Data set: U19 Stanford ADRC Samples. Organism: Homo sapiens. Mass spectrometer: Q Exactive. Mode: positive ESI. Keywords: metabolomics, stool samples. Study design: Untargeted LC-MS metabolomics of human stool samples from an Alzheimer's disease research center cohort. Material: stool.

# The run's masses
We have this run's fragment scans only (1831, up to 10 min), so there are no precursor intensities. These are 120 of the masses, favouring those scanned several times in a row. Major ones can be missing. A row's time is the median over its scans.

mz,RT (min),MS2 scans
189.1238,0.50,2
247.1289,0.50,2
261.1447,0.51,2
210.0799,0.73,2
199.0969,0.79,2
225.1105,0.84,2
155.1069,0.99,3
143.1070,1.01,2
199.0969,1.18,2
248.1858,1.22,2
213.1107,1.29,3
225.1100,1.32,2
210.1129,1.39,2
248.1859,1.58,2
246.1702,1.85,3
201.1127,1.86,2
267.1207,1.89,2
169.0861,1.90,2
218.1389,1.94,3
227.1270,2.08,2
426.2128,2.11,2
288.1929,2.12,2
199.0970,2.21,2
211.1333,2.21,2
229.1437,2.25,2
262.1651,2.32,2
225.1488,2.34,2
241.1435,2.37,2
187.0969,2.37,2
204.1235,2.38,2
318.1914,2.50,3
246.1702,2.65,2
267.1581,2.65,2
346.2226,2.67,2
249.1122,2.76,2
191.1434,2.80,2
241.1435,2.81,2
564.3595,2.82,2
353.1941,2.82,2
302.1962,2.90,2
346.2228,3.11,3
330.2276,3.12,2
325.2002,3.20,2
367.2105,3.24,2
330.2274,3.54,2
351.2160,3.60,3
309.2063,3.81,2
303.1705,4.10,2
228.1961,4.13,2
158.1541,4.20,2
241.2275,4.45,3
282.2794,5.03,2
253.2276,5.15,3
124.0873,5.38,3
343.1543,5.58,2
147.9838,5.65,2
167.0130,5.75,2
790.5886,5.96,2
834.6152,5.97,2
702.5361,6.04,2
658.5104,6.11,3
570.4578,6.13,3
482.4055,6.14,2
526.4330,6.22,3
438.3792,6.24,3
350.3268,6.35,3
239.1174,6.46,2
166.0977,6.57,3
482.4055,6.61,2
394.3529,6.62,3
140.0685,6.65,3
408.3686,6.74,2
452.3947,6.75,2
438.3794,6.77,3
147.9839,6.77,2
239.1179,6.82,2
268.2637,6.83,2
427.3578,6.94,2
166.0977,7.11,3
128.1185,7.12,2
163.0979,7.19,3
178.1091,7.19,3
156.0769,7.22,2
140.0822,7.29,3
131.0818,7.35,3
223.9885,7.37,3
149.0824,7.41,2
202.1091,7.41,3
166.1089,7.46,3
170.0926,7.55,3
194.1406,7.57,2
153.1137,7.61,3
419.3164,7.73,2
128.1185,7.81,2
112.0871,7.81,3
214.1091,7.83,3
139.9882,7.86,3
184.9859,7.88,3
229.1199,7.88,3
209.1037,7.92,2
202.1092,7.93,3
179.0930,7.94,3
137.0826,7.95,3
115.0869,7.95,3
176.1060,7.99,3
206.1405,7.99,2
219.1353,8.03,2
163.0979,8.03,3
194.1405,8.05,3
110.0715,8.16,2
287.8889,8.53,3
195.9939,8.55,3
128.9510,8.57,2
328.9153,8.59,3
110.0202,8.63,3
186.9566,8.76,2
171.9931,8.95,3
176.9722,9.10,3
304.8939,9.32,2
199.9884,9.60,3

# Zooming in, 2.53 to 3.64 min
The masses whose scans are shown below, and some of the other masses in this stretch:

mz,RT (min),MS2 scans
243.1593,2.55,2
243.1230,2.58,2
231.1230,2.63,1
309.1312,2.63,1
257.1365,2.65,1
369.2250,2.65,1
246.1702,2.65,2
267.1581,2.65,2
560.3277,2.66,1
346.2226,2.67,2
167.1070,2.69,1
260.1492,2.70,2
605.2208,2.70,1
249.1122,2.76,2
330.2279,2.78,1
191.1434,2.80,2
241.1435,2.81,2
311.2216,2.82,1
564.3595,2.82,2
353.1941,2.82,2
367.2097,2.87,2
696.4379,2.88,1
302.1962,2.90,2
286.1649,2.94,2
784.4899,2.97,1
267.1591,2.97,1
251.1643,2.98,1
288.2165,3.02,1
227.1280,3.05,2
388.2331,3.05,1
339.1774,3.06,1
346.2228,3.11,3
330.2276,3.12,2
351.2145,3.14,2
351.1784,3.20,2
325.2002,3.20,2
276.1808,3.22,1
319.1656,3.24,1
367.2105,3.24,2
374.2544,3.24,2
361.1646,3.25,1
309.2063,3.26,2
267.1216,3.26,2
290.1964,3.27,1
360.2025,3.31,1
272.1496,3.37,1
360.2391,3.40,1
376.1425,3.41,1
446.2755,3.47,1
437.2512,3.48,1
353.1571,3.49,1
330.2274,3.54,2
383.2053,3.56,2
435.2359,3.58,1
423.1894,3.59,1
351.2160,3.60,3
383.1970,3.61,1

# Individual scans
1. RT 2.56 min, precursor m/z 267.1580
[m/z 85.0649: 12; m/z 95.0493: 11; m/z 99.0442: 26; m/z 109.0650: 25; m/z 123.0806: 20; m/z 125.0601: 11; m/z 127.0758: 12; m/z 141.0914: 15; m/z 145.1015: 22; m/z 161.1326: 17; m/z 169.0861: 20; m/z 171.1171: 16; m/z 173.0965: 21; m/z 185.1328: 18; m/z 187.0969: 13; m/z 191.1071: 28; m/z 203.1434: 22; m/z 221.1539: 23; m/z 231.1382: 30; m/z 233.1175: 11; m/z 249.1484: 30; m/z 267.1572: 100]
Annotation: Ion formula probably C13H24NaO4+. A better scan would help confirm this. Estimated probability 0.63.
Peak assignments:
  267.1572: C13H24NaO4+ precursor
  187.0969: C9H15O4+ (C4H9Na lost)
  171.1171: C13H15+
  169.0861: C9H13O3+
  161.1326: C12H17+
  145.1015: C11H13+
  141.0914: C8H13O2+
  127.0758: C7H11O2+
  125.0601: C7H9O2+
  123.0806: C8H11O+
  109.0650: C7H9O+
  99.0442: C5H7O2+
  95.0493: C6H7O+
  85.0649: C5H9O+

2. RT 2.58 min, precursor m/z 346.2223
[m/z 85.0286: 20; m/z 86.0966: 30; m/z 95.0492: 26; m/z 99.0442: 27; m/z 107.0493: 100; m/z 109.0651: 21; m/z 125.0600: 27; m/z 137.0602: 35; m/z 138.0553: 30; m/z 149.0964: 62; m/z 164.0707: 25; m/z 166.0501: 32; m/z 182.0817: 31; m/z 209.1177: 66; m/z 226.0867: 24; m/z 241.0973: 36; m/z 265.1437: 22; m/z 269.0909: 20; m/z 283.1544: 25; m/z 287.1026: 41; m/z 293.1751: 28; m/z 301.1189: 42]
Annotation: Ion formula probably C17H32NO6+. A better scan would help confirm this. Estimated probability 0.79.
Peak assignments:
  293.1751: C17H25O4+ (2 H2O + NH3 lost)
  283.1544: C15H23O5+
  265.1437: C15H21O4+
  182.0817: C9H12NO3+
  166.0501: C8H8NO3+
  164.0707: C9H10NO2+
  149.0964: C10H13O+
  138.0553: C7H8NO2+
  137.0602: C8H9O2+
  125.0600: C7H9O2+
  109.0651: C7H9O+
  107.0493: C7H7O+
  99.0442: C5H7O2+
  95.0492: C6H7O+
  86.0966: C5H12N+
  85.0286: C4H5O2+

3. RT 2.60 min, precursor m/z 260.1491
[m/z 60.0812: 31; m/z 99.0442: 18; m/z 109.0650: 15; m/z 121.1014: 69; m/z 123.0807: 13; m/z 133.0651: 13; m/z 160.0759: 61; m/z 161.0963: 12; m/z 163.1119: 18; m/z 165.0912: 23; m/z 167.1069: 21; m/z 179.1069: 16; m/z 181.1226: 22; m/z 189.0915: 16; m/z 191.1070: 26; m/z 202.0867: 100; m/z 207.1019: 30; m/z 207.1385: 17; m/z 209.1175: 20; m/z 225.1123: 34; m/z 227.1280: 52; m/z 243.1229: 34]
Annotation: Composition C12H22NO5+; not identified further. Estimated probability 0.93.
Peak assignments:
  243.1229: C12H19O5+ (NH3 lost)
  225.1123: C12H17O4+ (H2O + NH3 lost)
  207.1019: C12H15O3+ (2 H2O + NH3 lost)
  189.0915: C12H13O2+
  181.1226: C11H17O2+ (CH5NO3 lost)
  179.1069: C11H15O2+
  167.1069: C10H15O2+ (C2H7NO3 lost)
  165.0912: C10H13O2+
  163.1119: C11H15O+
  161.0963: C11H13O+
  160.0759: C10H10NO+
  133.0651: C9H9O+
  123.0807: C8H11O+
  121.1014: C9H13+
  109.0650: C7H9O+
  99.0442: C5H7O2+

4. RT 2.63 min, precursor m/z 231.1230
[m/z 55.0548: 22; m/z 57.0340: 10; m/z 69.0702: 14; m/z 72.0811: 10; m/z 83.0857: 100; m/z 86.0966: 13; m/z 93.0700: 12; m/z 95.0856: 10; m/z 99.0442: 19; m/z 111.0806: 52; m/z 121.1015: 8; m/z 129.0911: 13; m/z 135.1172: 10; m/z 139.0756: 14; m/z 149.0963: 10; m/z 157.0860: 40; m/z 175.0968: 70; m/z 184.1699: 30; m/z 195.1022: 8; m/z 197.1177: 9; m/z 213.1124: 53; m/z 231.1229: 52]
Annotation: Neutral losses: H2O to 213.1124, C6H10O5 to 69.0702. Small ions: 157.0860 C8H13O3+, 139.0756 C8H11O2+, 129.0911 C7H13O2+, 121.1015 C9H13+, 111.0806 C7H11O+, 99.0442 C5H7O2+, 95.0856 C7H11+, 93.0700 C7H9+, 86.0966 C5H12N+, 83.0857 C6H11+, 72.0811 C4H10N+, 69.0702 C5H9+, 57.0340 C3H5O+, 55.0548 C4H7+.

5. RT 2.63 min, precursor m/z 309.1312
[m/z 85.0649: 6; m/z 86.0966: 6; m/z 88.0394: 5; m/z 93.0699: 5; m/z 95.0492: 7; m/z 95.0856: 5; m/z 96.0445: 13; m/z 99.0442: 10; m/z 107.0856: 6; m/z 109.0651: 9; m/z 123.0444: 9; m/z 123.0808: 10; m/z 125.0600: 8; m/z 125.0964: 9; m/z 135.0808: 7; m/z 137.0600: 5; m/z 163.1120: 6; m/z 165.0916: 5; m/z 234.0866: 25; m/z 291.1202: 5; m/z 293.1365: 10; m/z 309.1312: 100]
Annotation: Neutral losses: H2O to 291.1202. Small ions: 165.0916 C10H13O2+, 163.1120 C11H15O+, 137.0600 C8H9O2+, 135.0808 C9H11O+, 125.0964 C8H13O+, 125.0600 C7H9O2+, 123.0808 C8H11O+, 123.0444 C7H7O2+, 109.0651 C7H9O+, 107.0856 C8H11+, 99.0442 C5H7O2+, 96.0445 C5H6NO+, 95.0856 C7H11+, 95.0492 C6H7O+, 93.0699 C7H9+, 88.0394 C3H6NO2+, 86.0966 C5H12N+, 85.0649 C5H9O+. Possible markers: 86.0966 (leucine or isoleucine immonium).

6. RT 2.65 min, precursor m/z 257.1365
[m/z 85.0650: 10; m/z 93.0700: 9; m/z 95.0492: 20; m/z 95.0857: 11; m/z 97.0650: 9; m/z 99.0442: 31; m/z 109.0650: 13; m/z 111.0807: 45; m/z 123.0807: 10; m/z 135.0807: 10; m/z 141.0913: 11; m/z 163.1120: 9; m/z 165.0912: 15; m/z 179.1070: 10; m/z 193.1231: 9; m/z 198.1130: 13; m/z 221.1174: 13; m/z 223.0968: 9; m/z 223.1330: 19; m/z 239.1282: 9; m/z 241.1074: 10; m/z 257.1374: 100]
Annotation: Ion formula probably C16H18NO2+. The selected precursor is its M+1 isotope peak. Estimated probability 0.70.

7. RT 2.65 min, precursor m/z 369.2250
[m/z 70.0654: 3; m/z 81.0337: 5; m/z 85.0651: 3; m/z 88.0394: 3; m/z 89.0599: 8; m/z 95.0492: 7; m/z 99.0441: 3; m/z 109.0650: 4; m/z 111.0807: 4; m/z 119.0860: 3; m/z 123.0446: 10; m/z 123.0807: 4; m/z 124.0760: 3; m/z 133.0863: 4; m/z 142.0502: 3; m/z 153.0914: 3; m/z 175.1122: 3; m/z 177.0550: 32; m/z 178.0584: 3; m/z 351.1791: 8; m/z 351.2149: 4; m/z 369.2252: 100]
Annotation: Neutral losses: H2O to 351.2149. Small ions: 153.0914 C9H13O2+, 142.0502 C6H8NO3+, 133.0863 C6H13O3+, 124.0760 C7H10NO+, 123.0807 C8H11O+, 123.0446 C7H7O2+, 119.0860 C9H11+, 111.0807 C7H11O+, 109.0650 C7H9O+, 99.0441 C5H7O2+, 95.0492 C6H7O+, 89.0599 C4H9O2+, 88.0394 C3H6NO2+, 85.0651 C5H9O+, 81.0337 C5H5O+, 70.0654 C4H8N+. Possible markers: 89.0599 (polyethylene glycol unit).

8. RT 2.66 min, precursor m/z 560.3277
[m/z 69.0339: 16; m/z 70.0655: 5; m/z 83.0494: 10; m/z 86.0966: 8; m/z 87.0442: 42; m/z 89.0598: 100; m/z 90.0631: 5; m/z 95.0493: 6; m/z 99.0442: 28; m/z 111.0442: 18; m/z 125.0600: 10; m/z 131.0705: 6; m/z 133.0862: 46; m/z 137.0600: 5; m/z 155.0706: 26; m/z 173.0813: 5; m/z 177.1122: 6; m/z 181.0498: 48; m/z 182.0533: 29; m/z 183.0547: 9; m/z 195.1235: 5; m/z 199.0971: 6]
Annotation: C24H50NO13+; most likely C24H46O13 as [M+NH4]+. No structure assigned. Estimated probability 0.77.
Peak assignments:
  199.0971: C10H15O4+
  195.1235: C8H19O5+
  181.0498: C9H9O4+
  177.1122: C8H17O4+
  173.0813: C8H13O4+
  155.0706: C8H11O3+
  137.0600: C8H9O2+
  133.0862: C6H13O3+
  131.0705: C6H11O3+
  125.0600: C7H9O2+
  111.0442: C6H7O2+
  99.0442: C5H7O2+
  95.0493: C6H7O+
  89.0598: C4H9O2+
  87.0442: C4H7O2+
  83.0494: C5H7O+
  69.0339: C4H5O+

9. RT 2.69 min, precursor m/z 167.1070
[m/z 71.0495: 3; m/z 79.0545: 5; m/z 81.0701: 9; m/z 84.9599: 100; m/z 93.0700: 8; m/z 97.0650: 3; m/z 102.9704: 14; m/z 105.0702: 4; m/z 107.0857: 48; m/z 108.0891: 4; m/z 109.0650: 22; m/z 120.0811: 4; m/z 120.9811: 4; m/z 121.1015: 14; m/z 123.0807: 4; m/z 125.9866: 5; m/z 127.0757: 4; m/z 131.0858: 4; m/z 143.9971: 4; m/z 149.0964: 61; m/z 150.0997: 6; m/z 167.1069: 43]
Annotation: Composition C10H15O2+; not identified further. Estimated probability 1.00.
Peak assignments:
  167.1069: C10H15O2+ precursor
  149.0964: C10H13O+ (H2O lost)
  123.0807: C8H11O+ (C2H4O lost)
  121.1015: C9H13+ (CH2O2 lost)
  109.0650: C7H9O+ (C3H6O lost)
  107.0857: C8H11+ (C2H4O2 lost)
  93.0700: C7H9+ (C3H6O2 lost)
  81.0701: C6H9+ (C4H6O2 lost)
  79.0545: C6H7+ (C4H8O2 lost)

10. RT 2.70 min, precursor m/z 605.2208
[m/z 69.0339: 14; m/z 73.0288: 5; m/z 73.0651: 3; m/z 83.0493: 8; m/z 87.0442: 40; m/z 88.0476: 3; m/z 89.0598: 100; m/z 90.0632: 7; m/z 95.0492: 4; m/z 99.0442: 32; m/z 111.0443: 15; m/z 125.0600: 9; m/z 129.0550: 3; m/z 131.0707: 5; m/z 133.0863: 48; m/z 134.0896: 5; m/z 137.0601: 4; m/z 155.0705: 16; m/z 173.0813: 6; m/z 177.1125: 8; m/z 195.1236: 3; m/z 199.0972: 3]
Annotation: Tentatively Lyoniresinol 9'-glucoside, COc1cc(C2c3c(cc(OC)c(O)c3OC)CC(CO)C2COC2OC(CO)C(O)C(O)C2O)cc(OC)c1O or a related isomer (C28H38O13, [M+Na]+). Estimated probability 0.59. Likely class: Lignan glycosides. This ion alone may not settle the call.
Peak assignments:
  177.1125: C8H17O4+
  173.0813: C8H13O4+
  155.0705: C8H11O3+
  133.0863: C6H13O3+
  131.0707: C6H11O3+
  125.0600: C7H9O2+
  111.0443: C6H7O2+
  99.0442: C5H7O2+
  95.0492: C6H7O+
  89.0598: C4H9O2+
  87.0442: C4H7O2+
  83.0493: C5H7O+
  73.0288: C3H5O2+
  69.0339: C4H5O+

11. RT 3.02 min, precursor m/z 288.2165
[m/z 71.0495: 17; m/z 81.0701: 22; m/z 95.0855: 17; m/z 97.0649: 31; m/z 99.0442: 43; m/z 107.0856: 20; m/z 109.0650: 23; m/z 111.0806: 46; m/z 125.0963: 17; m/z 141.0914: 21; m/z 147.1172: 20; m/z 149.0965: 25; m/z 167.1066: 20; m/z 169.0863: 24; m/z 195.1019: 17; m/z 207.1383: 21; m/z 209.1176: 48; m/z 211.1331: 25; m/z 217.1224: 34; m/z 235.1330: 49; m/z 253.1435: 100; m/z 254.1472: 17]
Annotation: Ion formula probably C15H30NO4+. Estimated probability 0.56.
Peak assignments:
  211.1331: C12H19O3+
  207.1383: C13H19O2+
  149.0965: C10H13O+
  147.1172: C11H15+
  141.0914: C8H13O2+
  125.0963: C8H13O+
  111.0806: C7H11O+
  109.0650: C7H9O+
  107.0856: C8H11+
  99.0442: C5H7O2+
  97.0649: C6H9O+
  95.0855: C7H11+
  81.0701: C6H9+
  71.0495: C4H7O+

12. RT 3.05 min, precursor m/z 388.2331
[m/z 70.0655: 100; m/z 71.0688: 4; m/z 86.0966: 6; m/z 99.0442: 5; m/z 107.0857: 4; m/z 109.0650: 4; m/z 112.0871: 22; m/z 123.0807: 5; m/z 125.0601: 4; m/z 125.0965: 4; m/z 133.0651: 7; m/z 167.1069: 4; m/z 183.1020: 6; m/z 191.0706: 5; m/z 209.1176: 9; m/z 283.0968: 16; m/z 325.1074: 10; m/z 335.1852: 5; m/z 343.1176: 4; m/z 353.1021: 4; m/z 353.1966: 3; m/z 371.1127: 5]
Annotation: Ion formula probably C19H34NO7+. This ion alone may not settle the call. Estimated probability 0.66.
Peak assignments:
  335.1852: C19H27O5+ (2 H2O + NH3 lost)
  209.1176: C12H17O3+
  191.0706: C11H11O3+
  183.1020: C10H15O3+
  133.0651: C9H9O+
  123.0807: C8H11O+
  99.0442: C5H7O2+
  86.0966: C5H12N+
  70.0655: C4H8N+

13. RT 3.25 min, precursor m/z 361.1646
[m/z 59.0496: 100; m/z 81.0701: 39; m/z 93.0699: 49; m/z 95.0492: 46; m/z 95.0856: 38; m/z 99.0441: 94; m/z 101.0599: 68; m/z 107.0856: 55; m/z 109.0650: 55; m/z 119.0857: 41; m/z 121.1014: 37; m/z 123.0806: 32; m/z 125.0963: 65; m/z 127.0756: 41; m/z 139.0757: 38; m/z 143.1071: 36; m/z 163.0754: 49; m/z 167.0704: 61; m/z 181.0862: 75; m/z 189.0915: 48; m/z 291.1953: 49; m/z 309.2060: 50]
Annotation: Composition C20H25O6+; not identified further. A better scan would help confirm this. Estimated probability 0.91.
Peak assignments:
  189.0915: C12H13O2+
  181.0862: C10H13O3+
  167.0704: C9H11O3+
  163.0754: C10H11O2+
  143.1071: C8H15O2+
  139.0757: C8H11O2+
  127.0756: C7H11O2+
  125.0963: C8H13O+
  123.0806: C8H11O+
  121.1014: C9H13+
  119.0857: C9H11+
  109.0650: C7H9O+
  107.0856: C8H11+
  101.0599: C5H9O2+
  99.0441: C5H7O2+
  95.0856: C7H11+
  95.0492: C6H7O+
  93.0699: C7H9+
  81.0701: C6H9+
  59.0496: C3H7O+

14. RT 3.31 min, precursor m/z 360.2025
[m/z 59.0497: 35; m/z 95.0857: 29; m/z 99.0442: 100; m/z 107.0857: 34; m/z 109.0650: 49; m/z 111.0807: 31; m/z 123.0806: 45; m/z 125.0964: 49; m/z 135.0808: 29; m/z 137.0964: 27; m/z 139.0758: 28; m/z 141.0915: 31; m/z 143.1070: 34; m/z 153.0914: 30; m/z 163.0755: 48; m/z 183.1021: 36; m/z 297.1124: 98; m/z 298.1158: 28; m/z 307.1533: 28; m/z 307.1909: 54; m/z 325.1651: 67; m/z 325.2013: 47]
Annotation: Neutral losses: H2O + NH3 to 325.1651. Small ions: 153.0914 C9H13O2+, 143.1070 C8H15O2+, 141.0915 C8H13O2+, 139.0758 C8H11O2+, 137.0964 C9H13O+, 135.0808 C9H11O+, 125.0964 C8H13O+, 123.0806 C8H11O+, 111.0807 C7H11O+, 109.0650 C7H9O+, 107.0857 C8H11+, 99.0442 C5H7O2+, 95.0857 C7H11+, 59.0497 C3H7O+.

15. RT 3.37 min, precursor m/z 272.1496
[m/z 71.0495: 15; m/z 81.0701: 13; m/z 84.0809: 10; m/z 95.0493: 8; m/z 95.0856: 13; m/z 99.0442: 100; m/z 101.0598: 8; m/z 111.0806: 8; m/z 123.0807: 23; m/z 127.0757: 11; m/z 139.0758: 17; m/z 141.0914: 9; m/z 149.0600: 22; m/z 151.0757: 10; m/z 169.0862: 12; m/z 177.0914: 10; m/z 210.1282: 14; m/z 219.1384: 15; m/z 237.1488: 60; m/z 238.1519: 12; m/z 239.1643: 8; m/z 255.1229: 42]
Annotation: Ion formula probably C13H22NO5+. Estimated probability 0.63.
Peak assignments:
  255.1229: C13H19O5+ (NH3 lost)
  177.0914: C11H13O2+
  169.0862: C9H13O3+
  151.0757: C9H11O2+
  149.0600: C9H9O2+
  141.0914: C8H13O2+
  139.0758: C8H11O2+
  127.0757: C7H11O2+
  123.0807: C8H11O+
  111.0806: C7H11O+
  101.0598: C5H9O2+
  99.0442: C5H7O2+
  95.0856: C7H11+
  95.0493: C6H7O+
  81.0701: C6H9+
  71.0495: C4H7O+

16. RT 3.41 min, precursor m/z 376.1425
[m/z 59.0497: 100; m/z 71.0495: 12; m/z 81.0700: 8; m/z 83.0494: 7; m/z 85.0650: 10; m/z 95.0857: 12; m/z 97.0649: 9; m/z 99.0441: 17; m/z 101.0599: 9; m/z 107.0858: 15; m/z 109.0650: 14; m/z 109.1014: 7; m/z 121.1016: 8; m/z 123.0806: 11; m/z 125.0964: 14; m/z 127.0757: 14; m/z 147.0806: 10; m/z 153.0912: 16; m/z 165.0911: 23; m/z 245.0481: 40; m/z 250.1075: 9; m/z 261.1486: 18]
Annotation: Ion formula probably C16H26NO7S+. This ion alone may not settle the call. Estimated probability 0.59.
Peak assignments:
  250.1075: C13H16NO4+
  245.0481: C10H13O5S+
  165.0911: C10H13O2+
  153.0912: C9H13O2+
  147.0806: C10H11O+
  127.0757: C7H11O2+
  125.0964: C8H13O+
  123.0806: C8H11O+
  121.1016: C9H13+
  109.1014: C8H13+
  109.0650: C7H9O+
  107.0858: C8H11+
  101.0599: C5H9O2+
  99.0441: C5H7O2+
  97.0649: C6H9O+
  95.0857: C7H11+
  85.0650: C5H9O+
  83.0494: C5H7O+
  81.0700: C6H9+
  71.0495: C4H7O+
  59.0497: C3H7O+

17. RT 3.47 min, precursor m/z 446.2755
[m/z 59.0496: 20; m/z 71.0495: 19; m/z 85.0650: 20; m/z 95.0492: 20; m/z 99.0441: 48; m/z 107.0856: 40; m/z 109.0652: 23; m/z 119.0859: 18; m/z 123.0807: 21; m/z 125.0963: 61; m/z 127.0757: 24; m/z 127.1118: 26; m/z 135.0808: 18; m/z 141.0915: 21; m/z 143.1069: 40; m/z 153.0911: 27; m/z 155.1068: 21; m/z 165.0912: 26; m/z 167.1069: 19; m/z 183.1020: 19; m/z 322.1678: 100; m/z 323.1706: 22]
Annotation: C22H40NO8+; most likely C22H36O8 as [M+NH4]+. No structure assigned. Estimated probability 0.98.
Peak assignments:
  183.1020: C10H15O3+
  167.1069: C10H15O2+
  165.0912: C10H13O2+
  155.1068: C9H15O2+
  153.0911: C9H13O2+
  143.1069: C8H15O2+
  141.0915: C8H13O2+
  135.0808: C9H11O+
  127.1118: C8H15O+
  127.0757: C7H11O2+
  125.0963: C8H13O+
  123.0807: C8H11O+
  119.0859: C9H11+
  109.0652: C7H9O+
  107.0856: C8H11+
  99.0441: C5H7O2+
  95.0492: C6H7O+
  85.0650: C5H9O+
  71.0495: C4H7O+
  59.0496: C3H7O+

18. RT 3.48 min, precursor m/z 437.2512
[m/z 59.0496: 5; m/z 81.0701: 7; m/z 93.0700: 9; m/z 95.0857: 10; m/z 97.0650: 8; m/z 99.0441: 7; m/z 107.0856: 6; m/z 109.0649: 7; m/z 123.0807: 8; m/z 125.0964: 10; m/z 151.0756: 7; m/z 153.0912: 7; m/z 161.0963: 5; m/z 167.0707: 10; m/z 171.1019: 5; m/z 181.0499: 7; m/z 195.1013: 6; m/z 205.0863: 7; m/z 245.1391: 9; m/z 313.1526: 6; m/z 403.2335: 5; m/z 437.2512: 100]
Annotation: Ion formula probably C22H38NaO7+. This spectrum alone may not be enough to confirm it. Estimated probability 0.54.
Peak assignments:
  437.2512: C22H38NaO7+ precursor
  245.1391: C12H21O5+
  205.0863: C12H13O3+
  195.1013: C11H15O3+
  181.0499: C9H9O4+
  171.1019: C9H15O3+
  167.0707: C9H11O3+
  161.0963: C11H13O+
  153.0912: C9H13O2+
  151.0756: C9H11O2+
  125.0964: C8H13O+
  123.0807: C8H11O+
  109.0649: C7H9O+
  107.0856: C8H11+
  99.0441: C5H7O2+
  97.0650: C6H9O+
  95.0857: C7H11+
  93.0700: C7H9+
  81.0701: C6H9+
  59.0496: C3H7O+

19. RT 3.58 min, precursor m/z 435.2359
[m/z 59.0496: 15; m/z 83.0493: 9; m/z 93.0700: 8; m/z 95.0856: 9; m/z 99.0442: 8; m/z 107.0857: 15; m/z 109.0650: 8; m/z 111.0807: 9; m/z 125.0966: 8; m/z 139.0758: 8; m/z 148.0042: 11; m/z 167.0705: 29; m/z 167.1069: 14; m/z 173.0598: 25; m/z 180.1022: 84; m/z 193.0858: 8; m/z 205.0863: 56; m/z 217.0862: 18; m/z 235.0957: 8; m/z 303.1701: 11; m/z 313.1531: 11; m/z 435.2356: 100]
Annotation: Ion formula probably C22H36NaO7+. This ion alone may not settle the call. Estimated probability 0.61.
Peak assignments:
  435.2356: C22H36NaO7+ precursor
  217.0862: C13H13O3+
  205.0863: C12H13O3+
  193.0858: C11H13O3+
  173.0598: C11H9O2+
  167.1069: C10H15O2+
  167.0705: C9H11O3+
  139.0758: C8H11O2+
  125.0966: C8H13O+
  111.0807: C7H11O+
  109.0650: C7H9O+
  107.0857: C8H11+
  99.0442: C5H7O2+
  95.0856: C7H11+
  93.0700: C7H9+
  83.0493: C5H7O+
  59.0496: C3H7O+

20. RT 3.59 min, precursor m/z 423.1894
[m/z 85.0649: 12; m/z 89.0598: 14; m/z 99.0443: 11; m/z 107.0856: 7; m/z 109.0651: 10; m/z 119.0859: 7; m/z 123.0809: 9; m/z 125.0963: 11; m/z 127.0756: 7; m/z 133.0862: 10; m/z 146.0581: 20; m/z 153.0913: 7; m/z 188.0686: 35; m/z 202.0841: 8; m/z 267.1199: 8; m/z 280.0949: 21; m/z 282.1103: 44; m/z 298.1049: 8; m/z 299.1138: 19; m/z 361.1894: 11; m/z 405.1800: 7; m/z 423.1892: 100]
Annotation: Ion formula probably C22H28N2NaO5+. Estimated probability 0.52.
Peak assignments:
  423.1892: C22H28N2NaO5+ precursor
  405.1800: C22H26N2NaO4+ (H2O lost)
  361.1894: C21H26N2NaO2+ (CH2O3 lost)
  299.1138: C15H18NNaO4+•
  298.1049: C15H17NNaO4+
  282.1103: C15H17NNaO3+
  280.0949: C15H15NNaO3+
  267.1199: C12H20NaO5+
  202.0841: C10H13NNaO2+
  188.0686: C9H11NNaO2+
  153.0913: C9H13O2+
  146.0581: C7H9NNaO+
  127.0756: C7H11O2+
  125.0963: C8H13O+
  123.0809: C8H11O+
  119.0859: C9H11+
  109.0651: C7H9O+
  107.0856: C8H11+
  99.0443: C5H7O2+
  85.0649: C5H9O+

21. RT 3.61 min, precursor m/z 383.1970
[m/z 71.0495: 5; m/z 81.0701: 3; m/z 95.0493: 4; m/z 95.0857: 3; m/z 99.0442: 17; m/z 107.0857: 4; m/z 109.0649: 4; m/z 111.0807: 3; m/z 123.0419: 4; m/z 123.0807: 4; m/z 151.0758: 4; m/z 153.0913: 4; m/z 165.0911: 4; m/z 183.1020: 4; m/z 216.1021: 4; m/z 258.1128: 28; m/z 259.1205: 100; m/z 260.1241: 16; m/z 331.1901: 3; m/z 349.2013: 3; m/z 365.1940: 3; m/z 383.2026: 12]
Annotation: Ion formula probably C22H27N2O4+. Estimated probability 0.72.
Peak assignments:
  259.1205: C15H17NO3+•
  258.1128: C15H16NO3+
  216.1021: C13H14NO2+
  183.1020: C10H15O3+
  99.0442: C5H7O2+
  95.0493: C6H7O+
  71.0495: C4H7O+

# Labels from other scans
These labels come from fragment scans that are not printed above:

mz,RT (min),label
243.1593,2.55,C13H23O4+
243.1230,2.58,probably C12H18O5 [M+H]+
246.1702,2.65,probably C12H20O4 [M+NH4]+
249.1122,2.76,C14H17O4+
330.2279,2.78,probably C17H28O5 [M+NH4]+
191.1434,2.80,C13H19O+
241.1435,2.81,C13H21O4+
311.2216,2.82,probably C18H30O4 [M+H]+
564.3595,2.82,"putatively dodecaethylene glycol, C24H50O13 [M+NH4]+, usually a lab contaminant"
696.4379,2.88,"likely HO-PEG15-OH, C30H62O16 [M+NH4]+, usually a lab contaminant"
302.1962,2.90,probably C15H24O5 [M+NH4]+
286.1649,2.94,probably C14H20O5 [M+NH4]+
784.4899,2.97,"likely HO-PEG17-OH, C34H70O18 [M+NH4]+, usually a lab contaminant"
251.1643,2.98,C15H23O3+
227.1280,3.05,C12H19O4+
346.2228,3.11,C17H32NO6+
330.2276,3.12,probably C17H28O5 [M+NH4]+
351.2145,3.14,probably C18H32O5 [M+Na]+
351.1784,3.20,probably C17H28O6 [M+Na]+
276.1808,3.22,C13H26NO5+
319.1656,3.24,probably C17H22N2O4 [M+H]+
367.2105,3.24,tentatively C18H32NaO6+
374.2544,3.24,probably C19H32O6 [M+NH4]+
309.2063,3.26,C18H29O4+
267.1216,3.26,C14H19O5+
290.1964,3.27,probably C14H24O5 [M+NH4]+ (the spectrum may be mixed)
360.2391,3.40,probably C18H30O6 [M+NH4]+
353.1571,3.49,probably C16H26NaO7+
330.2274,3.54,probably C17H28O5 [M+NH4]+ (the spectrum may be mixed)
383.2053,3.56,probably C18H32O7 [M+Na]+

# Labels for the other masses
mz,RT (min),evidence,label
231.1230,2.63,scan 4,no label
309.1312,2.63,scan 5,no label
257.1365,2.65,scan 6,perhaps an isotope peak of C16H18NO2+
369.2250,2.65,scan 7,no label
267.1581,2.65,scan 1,tentatively C13H24NaO4+
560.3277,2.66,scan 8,probably C24H46O13 [M+NH4]+
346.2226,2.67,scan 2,tentatively C17H32NO6+
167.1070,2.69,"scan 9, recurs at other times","C10H15O2+ (perhaps background, or a peak's tail)"
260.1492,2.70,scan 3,C12H22NO5+
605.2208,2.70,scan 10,"tentatively Lyoniresinol 9'-glucoside or an isomer, C28H38O13 [M+Na]+"
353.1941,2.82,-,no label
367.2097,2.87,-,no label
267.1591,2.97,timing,probably [M+H-H2O]+ of the molecule that gives 302.1962 (C15H24O5)
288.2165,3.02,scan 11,tentatively C15H30NO4+
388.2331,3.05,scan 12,tentatively C19H34NO7+
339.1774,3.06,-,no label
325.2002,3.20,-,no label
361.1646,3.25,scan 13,probably C20H25O6+
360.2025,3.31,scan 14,no label
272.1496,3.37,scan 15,tentatively C13H22NO5+
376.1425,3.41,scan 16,tentatively C16H26NO7S+
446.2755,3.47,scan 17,probably C22H36O8 [M+NH4]+
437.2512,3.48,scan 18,tentatively C22H38NaO7+
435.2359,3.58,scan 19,tentatively C22H36NaO7+
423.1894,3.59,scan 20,tentatively C22H28N2NaO5+
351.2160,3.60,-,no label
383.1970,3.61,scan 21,tentatively C22H27N2O4+

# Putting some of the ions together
- At 2.90 min, 2 masses probably come from one molecule, C15H24O5: 302.1962 [M+NH4]+ and 267.1591 [M+H-H2O]+.